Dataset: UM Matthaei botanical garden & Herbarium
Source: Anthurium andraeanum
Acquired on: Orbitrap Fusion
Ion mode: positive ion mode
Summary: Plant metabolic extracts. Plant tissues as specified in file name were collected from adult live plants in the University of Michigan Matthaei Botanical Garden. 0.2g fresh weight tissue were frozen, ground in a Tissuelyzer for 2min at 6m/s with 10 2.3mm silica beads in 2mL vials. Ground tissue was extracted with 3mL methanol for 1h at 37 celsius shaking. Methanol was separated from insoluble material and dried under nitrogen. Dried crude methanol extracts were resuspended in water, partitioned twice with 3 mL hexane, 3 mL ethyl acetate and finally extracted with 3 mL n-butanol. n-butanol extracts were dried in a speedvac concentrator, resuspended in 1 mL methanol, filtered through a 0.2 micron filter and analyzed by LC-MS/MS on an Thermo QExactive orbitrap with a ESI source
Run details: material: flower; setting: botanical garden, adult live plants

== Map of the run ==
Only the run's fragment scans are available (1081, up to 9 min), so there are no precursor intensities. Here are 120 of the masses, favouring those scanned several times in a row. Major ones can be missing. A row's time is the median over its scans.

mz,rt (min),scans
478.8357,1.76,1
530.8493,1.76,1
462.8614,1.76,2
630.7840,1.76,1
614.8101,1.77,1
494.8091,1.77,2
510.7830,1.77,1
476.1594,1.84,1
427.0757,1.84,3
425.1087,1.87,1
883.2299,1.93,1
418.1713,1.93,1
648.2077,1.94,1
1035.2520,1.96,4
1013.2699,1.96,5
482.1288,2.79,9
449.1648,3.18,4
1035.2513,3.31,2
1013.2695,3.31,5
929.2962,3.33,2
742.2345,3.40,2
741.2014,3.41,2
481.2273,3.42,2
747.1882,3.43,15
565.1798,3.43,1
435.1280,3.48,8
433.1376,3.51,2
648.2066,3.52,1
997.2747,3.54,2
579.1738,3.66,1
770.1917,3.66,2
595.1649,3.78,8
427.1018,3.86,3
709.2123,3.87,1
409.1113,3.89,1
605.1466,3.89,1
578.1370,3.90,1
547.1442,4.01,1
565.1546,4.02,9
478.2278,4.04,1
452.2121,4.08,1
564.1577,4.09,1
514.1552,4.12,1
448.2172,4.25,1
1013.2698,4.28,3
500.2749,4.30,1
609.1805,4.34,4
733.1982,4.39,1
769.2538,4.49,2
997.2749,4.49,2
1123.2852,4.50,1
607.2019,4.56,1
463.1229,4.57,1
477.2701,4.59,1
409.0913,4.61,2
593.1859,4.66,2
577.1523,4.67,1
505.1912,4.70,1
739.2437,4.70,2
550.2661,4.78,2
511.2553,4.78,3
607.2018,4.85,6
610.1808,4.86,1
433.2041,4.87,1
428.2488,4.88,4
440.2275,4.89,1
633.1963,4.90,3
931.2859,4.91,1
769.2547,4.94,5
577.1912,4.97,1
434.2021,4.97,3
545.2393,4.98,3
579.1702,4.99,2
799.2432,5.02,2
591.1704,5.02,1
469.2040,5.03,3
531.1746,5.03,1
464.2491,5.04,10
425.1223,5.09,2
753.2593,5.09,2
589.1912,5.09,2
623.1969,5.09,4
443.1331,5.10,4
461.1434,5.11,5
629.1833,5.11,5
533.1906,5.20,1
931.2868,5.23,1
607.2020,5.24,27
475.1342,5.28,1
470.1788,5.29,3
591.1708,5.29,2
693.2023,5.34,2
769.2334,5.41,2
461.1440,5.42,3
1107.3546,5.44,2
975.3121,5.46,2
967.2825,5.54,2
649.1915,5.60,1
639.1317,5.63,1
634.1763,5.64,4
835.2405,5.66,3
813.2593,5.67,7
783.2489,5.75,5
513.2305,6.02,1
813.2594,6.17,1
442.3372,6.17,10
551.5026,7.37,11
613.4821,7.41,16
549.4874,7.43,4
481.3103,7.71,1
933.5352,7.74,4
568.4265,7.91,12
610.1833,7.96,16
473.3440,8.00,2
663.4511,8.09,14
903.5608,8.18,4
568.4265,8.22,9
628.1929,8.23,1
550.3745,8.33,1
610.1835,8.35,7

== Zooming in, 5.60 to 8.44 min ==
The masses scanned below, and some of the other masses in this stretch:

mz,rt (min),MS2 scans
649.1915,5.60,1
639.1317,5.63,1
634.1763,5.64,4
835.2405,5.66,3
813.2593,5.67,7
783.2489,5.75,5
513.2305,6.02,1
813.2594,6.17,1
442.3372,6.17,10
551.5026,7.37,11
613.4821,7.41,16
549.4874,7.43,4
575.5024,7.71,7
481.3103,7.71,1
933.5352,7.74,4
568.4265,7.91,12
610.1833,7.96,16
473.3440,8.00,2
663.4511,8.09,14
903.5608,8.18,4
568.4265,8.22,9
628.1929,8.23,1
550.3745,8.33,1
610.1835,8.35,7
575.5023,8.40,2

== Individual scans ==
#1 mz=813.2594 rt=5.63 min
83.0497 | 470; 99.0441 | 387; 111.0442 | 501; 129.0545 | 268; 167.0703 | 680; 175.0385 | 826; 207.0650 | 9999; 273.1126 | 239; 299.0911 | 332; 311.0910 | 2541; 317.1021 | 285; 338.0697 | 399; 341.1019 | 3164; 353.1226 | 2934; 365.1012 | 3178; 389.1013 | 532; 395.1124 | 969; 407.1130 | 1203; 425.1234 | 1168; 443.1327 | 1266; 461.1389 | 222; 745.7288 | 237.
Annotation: Ion C40H45O18+, likely [M+H]+ of C40H44O18; structure open. Likely class: Flavonoids.
Peaks:
  443.1327 C23H23O9+
  425.1234 C23H21O8+
  407.1130 C23H19O7+
  395.1124 C22H19O7+
  389.1013 C23H17O6+
  365.1012 C21H17O6+
  353.1226 C17H21O8+
  341.1019 C19H17O6+
  311.0910 C18H15O5+
  207.0650 C11H11O4+
  175.0385 C10H7O3+
  167.0703 C9H11O3+
  111.0442 C6H7O2+
  83.0497 C5H7O+

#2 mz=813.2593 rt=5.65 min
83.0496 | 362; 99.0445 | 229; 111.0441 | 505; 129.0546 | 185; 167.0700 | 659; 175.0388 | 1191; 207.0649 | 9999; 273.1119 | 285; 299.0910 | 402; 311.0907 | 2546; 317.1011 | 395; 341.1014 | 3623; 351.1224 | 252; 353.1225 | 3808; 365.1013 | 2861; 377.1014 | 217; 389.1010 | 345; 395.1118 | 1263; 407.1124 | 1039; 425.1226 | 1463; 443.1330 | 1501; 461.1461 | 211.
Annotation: Ion C40H45O18+, likely [M+H]+ of C40H44O18; structure open. Likely class: Flavonoids.
Peaks:
  443.1330 C23H23O9+
  425.1226 C23H21O8+
  407.1124 C23H19O7+
  395.1118 C22H19O7+
  365.1013 C21H17O6+
  353.1225 C17H21O8+
  341.1014 C19H17O6+
  311.0907 C18H15O5+
  299.0910 C17H15O5+
  207.0649 C11H11O4+
  175.0388 C10H7O3+
  167.0700 C9H11O3+
  111.0441 C6H7O2+

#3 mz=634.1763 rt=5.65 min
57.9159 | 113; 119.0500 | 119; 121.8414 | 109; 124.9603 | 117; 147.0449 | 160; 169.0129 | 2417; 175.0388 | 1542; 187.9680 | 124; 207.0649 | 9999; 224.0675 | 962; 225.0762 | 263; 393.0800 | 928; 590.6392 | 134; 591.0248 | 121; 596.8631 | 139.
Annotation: Best ion formula, uncertain: C29H32NO15+.
Peaks:
  393.0800 C18H17O10+
  207.0649 C11H11O4+
  175.0388 C10H7O3+
  169.0129 C7H5O5+

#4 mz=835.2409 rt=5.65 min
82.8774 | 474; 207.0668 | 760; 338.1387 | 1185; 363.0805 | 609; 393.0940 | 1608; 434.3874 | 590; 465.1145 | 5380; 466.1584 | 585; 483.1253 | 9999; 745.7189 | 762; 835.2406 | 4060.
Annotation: Comes out with scan 1, and together they fit one molecule, C40H44O18, as [M+H]+ there and [M+Na]+ here. So this ion is probably C40H44NaO18+.
Peaks:
  835.2406 C40H44NaO18+ precursor
  483.1253 C23H24NaO10+
  465.1145 C23H22NaO9+
  393.0940 C20H18NaO7+

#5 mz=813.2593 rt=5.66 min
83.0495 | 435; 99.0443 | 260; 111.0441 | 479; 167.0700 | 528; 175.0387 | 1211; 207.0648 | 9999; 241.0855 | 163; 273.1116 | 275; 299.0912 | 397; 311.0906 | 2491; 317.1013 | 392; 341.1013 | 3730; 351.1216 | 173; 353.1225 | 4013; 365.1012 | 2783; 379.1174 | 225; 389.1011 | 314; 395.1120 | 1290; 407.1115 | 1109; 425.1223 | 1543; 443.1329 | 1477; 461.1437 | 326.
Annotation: Ion C40H45O18+, likely [M+H]+ of C40H44O18; structure open. Likely class: Flavonoids.
Peaks:
  443.1329 C23H23O9+
  425.1223 C23H21O8+
  407.1115 C23H19O7+
  395.1120 C22H19O7+
  365.1012 C21H17O6+
  353.1225 C17H21O8+
  341.1013 C19H17O6+
  311.0906 C18H15O5+
  207.0648 C11H11O4+
  175.0387 C10H7O3+
  167.0700 C9H11O3+
  111.0441 C6H7O2+
  83.0495 C5H7O+

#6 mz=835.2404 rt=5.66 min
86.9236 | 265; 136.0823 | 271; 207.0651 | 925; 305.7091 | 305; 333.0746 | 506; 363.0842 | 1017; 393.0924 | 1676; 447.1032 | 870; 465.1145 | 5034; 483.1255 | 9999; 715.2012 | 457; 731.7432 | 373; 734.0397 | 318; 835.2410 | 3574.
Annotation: Elutes with scan 1, and the two masses fit one molecule, C40H44O18, as [M+H]+ there and [M+Na]+ here. So this ion is probably C40H44NaO18+.
Peaks:
  835.2410 C40H44NaO18+ precursor
  483.1255 C23H24NaO10+
  465.1145 C23H22NaO9+
  363.0842 C19H16NaO6+
  207.0651 C11H11O4+

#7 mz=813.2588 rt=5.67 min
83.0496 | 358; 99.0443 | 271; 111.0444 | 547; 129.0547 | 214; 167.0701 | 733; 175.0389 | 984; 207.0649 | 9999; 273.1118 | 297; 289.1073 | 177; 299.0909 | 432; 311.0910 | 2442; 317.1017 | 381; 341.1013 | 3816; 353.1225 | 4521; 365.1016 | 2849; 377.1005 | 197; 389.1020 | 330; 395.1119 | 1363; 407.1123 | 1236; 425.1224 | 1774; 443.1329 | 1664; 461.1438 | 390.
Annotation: Ion C40H45O18+, likely [M+H]+ of C40H44O18; structure open. Likely class: Flavonoids.
Peaks:
  443.1329 C23H23O9+
  425.1224 C23H21O8+
  407.1123 C23H19O7+
  395.1119 C22H19O7+
  365.1016 C21H17O6+
  353.1225 C17H21O8+
  341.1013 C19H17O6+
  311.0910 C18H15O5+
  299.0909 C17H15O5+
  207.0649 C11H11O4+
  175.0389 C10H7O3+
  167.0701 C9H11O3+
  111.0444 C6H7O2+

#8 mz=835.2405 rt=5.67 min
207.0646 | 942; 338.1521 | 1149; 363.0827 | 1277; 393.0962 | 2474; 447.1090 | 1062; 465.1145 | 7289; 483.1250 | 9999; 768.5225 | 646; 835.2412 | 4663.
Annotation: Elutes with scan 1, and the two masses fit one molecule, C40H44O18, as [M+H]+ there and [M+Na]+ here. So this ion is probably C40H44NaO18+.
Peaks:
  835.2412 C40H44NaO18+ precursor
  483.1250 C23H24NaO10+
  465.1145 C23H22NaO9+
  447.1090 C25H19O8+
  338.1521 C21H22O4+•
  207.0646 C11H11O4+

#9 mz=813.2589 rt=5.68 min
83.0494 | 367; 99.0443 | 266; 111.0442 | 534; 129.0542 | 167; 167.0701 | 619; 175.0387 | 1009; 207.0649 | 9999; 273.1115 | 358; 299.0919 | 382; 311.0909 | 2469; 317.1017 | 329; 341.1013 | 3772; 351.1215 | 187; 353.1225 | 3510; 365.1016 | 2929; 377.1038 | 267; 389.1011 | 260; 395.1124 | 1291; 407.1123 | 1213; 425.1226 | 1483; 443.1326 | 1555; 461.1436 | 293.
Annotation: Ion C40H45O18+, likely [M+H]+ of C40H44O18; structure open. Likely class: Flavonoids.
Peaks:
  443.1326 C23H23O9+
  425.1226 C23H21O8+
  407.1123 C23H19O7+
  395.1124 C22H19O7+
  365.1016 C21H17O6+
  353.1225 C17H21O8+
  341.1013 C19H17O6+
  311.0909 C18H15O5+
  207.0649 C11H11O4+
  175.0387 C10H7O3+
  167.0701 C9H11O3+
  111.0442 C6H7O2+

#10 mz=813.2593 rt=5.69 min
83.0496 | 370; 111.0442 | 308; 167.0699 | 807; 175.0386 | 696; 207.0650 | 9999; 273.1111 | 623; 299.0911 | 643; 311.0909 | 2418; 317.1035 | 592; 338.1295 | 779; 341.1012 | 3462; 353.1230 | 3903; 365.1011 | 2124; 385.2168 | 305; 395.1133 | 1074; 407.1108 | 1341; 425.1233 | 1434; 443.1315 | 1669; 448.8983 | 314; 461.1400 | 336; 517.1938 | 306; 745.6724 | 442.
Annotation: Ion C40H45O18+, likely [M+H]+ of C40H44O18; structure open.
Peaks:
  425.1233 C23H21O8+
  407.1108 C23H19O7+
  395.1133 C22H19O7+
  365.1011 C21H17O6+
  353.1230 C17H21O8+
  341.1012 C19H17O6+
  317.1035 C17H17O6+
  311.0909 C18H15O5+
  299.0911 C17H15O5+
  273.1111 C16H17O4+
  207.0650 C11H11O4+
  175.0386 C10H7O3+
  167.0699 C9H11O3+

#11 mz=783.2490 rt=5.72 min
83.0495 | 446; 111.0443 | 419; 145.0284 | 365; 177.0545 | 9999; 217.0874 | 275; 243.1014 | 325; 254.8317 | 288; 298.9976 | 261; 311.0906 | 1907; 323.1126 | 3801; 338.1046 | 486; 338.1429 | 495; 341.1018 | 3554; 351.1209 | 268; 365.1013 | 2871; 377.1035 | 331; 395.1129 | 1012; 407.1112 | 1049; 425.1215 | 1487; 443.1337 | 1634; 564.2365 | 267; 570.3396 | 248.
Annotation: Ion C39H43O17+, likely [M+H]+ of C39H42O17; structure open. Likely class: Flavonoids.
Ranked candidates for C39H42O17 [M+H]+:
  COc1ccc(-c2cc(=O)c3c(O)c(C4OC(CO)C(O)C(O)C4OC4OC(C)C(OC(=O)C=Cc5ccc(O)c(OC)c5)C(O)C4O)c(OC)cc3o2)cc1 (in silico) (9%)
  COc1ccc(-c2cc(=O)c3c(O)c(C4OC(CO)C(O)C(O)C4OC4OC(C)C(O)C(O)C4OC(=O)C=Cc4ccc(O)c(OC)c4)c(OC)cc3o2)cc1 (in silico) (3%)
  something else (88%)
Peaks:
  443.1337 C23H23O9+
  425.1215 C23H21O8+
  407.1112 C23H19O7+
  395.1129 C22H19O7+
  365.1013 C21H17O6+
  341.1018 C19H17O6+
  323.1126 C16H19O7+
  311.0906 C18H15O5+
  177.0545 C10H9O3+
  111.0443 C6H7O2+
  83.0495 C5H7O+

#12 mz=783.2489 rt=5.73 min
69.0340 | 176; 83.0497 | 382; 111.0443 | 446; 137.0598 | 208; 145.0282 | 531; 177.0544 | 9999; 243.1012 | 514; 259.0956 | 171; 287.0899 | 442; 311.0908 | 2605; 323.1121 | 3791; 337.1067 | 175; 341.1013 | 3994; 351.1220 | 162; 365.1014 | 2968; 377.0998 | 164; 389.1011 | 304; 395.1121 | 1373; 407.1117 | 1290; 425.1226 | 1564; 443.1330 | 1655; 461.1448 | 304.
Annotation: Ion C39H43O17+, likely [M+H]+ of C39H42O17; structure open.
Ranked candidates for C39H42O17 [M+H]+:
  COc1ccc(-c2cc(=O)c3c(O)c(C4OC(CO)C(O)C(O)C4OC4OC(C)C(OC(=O)C=Cc5ccc(O)c(OC)c5)C(O)C4O)c(OC)cc3o2)cc1 (in silico) (9%)
  COc1ccc(-c2cc(=O)c3c(O)c(C4OC(CO)C(O)C(O)C4OC4OC(C)C(O)C(O)C4OC(=O)C=Cc4ccc(O)c(OC)c4)c(OC)cc3o2)cc1 (in silico) (3%)
  something else (88%)
Peaks:
  443.1330 C23H23O9+
  425.1226 C23H21O8+
  407.1117 C23H19O7+
  395.1121 C22H19O7+
  365.1014 C21H17O6+
  341.1013 C19H17O6+
  323.1121 C16H19O7+
  311.0908 C18H15O5+
  243.1012 C15H15O3+
  177.0544 C10H9O3+
  145.0282 C9H5O2+
  111.0443 C6H7O2+

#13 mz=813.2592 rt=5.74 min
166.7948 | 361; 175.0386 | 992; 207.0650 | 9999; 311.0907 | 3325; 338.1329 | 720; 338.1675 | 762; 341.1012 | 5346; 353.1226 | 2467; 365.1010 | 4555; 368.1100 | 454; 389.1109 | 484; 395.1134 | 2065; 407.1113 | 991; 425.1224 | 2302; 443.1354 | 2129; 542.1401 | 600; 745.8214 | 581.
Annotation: Ion C40H45O18+, likely [M+H]+ of C40H44O18; structure open. Likely class: Flavonoids.
Peaks:
  443.1354 C23H23O9+
  425.1224 C23H21O8+
  407.1113 C23H19O7+
  395.1134 C22H19O7+
  365.1010 C21H17O6+
  353.1226 C17H21O8+
  341.1012 C19H17O6+
  311.0907 C18H15O5+
  207.0650 C11H11O4+
  175.0386 C10H7O3+

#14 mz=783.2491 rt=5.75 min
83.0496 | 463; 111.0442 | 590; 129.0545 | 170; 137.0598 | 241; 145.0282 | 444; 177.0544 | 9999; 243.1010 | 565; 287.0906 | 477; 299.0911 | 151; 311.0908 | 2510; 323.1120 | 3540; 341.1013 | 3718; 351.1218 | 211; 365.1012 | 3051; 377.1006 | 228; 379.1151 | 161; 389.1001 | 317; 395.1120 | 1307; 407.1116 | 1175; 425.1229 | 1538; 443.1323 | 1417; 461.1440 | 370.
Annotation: Ion C39H43O17+, likely [M+H]+ of C39H42O17; structure open. Likely class: Flavonoids.
Ranked candidates for C39H42O17 [M+H]+:
  COc1ccc(-c2cc(=O)c3c(O)c(C4OC(CO)C(O)C(O)C4OC4OC(C)C(OC(=O)C=Cc5ccc(O)c(OC)c5)C(O)C4O)c(OC)cc3o2)cc1 (in silico) (9%)
  COc1ccc(-c2cc(=O)c3c(O)c(C4OC(CO)C(O)C(O)C4OC4OC(C)C(O)C(O)C4OC(=O)C=Cc4ccc(O)c(OC)c4)c(OC)cc3o2)cc1 (in silico) (3%)
  something else (88%)
Peaks:
  443.1323 C23H23O9+
  425.1229 C23H21O8+
  407.1116 C23H19O7+
  395.1120 C22H19O7+
  365.1012 C21H17O6+
  341.1013 C19H17O6+
  323.1120 C16H19O7+
  311.0908 C18H15O5+
  287.0906 C16H15O5+
  243.1010 C15H15O3+
  177.0544 C10H9O3+
  145.0282 C9H5O2+
  111.0442 C6H7O2+
  83.0496 C5H7O+

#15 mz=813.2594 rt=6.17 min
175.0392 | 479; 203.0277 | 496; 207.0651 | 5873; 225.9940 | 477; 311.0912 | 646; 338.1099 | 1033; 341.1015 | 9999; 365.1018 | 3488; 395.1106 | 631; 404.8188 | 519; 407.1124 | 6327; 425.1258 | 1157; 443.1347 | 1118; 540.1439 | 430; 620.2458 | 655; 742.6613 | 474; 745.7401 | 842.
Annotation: Ion C40H45O18+, likely [M+H]+ of C40H44O18; structure open. Likely class: Flavonoids.
Peaks:
  443.1347 C23H23O9+
  425.1258 C23H21O8+
  407.1124 C23H19O7+
  365.1018 C21H17O6+
  341.1015 C19H17O6+
  338.1099 C27H14+•
  311.0912 C18H15O5+
  207.0651 C11H11O4+
  175.0392 C10H7O3+

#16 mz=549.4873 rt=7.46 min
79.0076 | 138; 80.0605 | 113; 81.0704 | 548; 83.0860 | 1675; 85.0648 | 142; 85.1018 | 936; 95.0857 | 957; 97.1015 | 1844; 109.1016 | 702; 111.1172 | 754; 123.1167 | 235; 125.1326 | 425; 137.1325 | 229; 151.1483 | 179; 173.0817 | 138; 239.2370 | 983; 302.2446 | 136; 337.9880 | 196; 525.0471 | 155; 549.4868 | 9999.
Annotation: Composition C35H65O4+; not identified further.
Peaks:
  549.4868 C35H65O4+ precursor
  239.2370 C16H31O+
  173.0817 C8H13O4+
  151.1483 C11H19+
  137.1325 C10H17+
  125.1326 C9H17+
  123.1167 C9H15+
  111.1172 C8H15+
  109.1016 C8H13+
  97.1015 C7H13+
  95.0857 C7H11+
  85.1018 C6H13+
  85.0648 C5H9O+
  83.0860 C6H11+
  81.0704 C6H9+

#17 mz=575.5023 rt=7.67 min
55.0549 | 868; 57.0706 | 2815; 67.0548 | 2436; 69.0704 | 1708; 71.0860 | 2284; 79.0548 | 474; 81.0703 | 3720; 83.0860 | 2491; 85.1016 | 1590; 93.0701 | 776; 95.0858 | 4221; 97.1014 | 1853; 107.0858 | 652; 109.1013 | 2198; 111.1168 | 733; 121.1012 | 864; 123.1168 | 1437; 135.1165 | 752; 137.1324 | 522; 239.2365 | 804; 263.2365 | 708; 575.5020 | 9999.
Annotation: Ion C37H67O4+, likely [M+H-H2O]+ of C37H68O5; structure open. Likely class: Glycerolipids.
Peaks:
  575.5020 C37H67O4+ precursor
  263.2365 C18H31O+
  239.2365 C16H31O+
  137.1324 C10H17+
  135.1165 C10H15+
  123.1168 C9H15+
  121.1012 C9H13+
  111.1168 C8H15+
  109.1013 C8H13+
  107.0858 C8H11+
  97.1014 C7H13+
  95.0858 C7H11+
  93.0701 C7H9+
  85.1016 C6H13+
  83.0860 C6H11+
  81.0703 C6H9+
  79.0548 C6H7+
  71.0860 C5H11+
  69.0704 C5H9+
  67.0548 C5H7+
  57.0706 C4H9+
  55.0549 C4H7+

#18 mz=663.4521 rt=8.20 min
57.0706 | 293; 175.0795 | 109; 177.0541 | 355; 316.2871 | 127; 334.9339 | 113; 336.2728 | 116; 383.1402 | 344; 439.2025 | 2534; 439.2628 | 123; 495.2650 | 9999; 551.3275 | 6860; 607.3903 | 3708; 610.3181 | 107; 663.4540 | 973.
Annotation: [M+H]+ of Tris(2,4-di-tert-butylphenyl)phosphate (C42H63O4P); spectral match. CC(C)(C)c1ccc(OP(=O)(Oc2ccc(C(C)(C)C)cc2C(C)(C)C)Oc2ccc(C(C)(C)C)cc2C(C)(C)C)c(C(C)(C)C)c1.
Peaks:
  663.4540 C42H64O4P+ precursor
  607.3903 C38H56O4P+ (loss of C4H8)
  551.3275 C34H48O4P+
  495.2650 C30H40O4P+
  439.2025 C26H32O4P+
  383.1402 C22H24O4P+

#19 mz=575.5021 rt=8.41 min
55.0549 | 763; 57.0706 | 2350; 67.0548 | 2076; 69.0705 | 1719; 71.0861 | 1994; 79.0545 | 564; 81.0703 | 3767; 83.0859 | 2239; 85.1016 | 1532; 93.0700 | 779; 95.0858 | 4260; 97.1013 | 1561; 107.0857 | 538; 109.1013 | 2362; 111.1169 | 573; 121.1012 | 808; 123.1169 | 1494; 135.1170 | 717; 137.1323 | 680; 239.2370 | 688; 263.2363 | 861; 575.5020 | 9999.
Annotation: Ion C37H67O4+, likely [M+H-H2O]+ of C37H68O5; structure open. Likely class: Glycerolipids.
Peaks:
  575.5020 C37H67O4+ precursor
  263.2363 C18H31O+
  239.2370 C16H31O+
  137.1323 C10H17+
  135.1170 C10H15+
  123.1169 C9H15+
  121.1012 C9H13+
  111.1169 C8H15+
  109.1013 C8H13+
  107.0857 C8H11+
  97.1013 C7H13+
  95.0858 C7H11+
  93.0700 C7H9+
  85.1016 C6H13+
  83.0859 C6H11+
  81.0703 C6H9+
  79.0545 C6H7+
  71.0861 C5H11+
  69.0705 C5H9+
  67.0548 C5H7+
  57.0706 C4H9+
  55.0549 C4H7+

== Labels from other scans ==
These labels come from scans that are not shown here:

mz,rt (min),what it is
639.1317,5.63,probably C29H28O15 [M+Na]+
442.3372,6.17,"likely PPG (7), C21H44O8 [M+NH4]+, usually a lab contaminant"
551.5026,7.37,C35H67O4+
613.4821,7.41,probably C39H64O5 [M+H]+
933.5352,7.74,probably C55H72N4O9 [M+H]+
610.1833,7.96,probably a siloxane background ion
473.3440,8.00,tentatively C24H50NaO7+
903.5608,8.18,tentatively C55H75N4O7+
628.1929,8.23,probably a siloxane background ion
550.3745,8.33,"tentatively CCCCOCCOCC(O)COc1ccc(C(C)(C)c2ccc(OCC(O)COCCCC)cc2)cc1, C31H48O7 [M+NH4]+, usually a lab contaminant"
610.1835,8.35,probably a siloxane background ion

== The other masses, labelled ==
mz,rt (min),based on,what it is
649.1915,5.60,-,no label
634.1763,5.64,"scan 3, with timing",probably [M+NH4]+ of the molecule that gives 639.1317 (C29H28O15)
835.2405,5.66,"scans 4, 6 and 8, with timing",probably [M+Na]+ of the molecule that gives 813.2593 (C40H44O18)
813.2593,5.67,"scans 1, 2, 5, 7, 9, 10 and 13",probably C40H44O18 [M+H]+
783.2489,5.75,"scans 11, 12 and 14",probably C39H42O17 [M+H]+
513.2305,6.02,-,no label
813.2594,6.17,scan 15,probably C40H44O18 [M+H]+
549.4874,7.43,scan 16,C35H65O4+
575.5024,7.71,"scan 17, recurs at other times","probably C37H68O5 [M+H-H2O]+ (perhaps background, or a peak's tail)"
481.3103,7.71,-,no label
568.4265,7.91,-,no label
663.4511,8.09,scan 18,"putatively Tris(2,4-di-tert-butylphenyl)phosphate, C42H63O4P [M+H]+, usually a lab contaminant"
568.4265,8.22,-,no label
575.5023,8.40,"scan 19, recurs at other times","probably C37H68O5 [M+H-H2O]+ (perhaps background, or a peak's tail)"

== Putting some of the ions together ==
- At 5.63 min, 2 masses probably come from one molecule, C29H28O15: 639.1317 [M+Na]+ and 634.1763 [M+NH4]+.
- At 5.67 min, 2 masses probably come from one molecule, C40H44O18: 813.2593 [M+H]+ and 835.2405 [M+Na]+.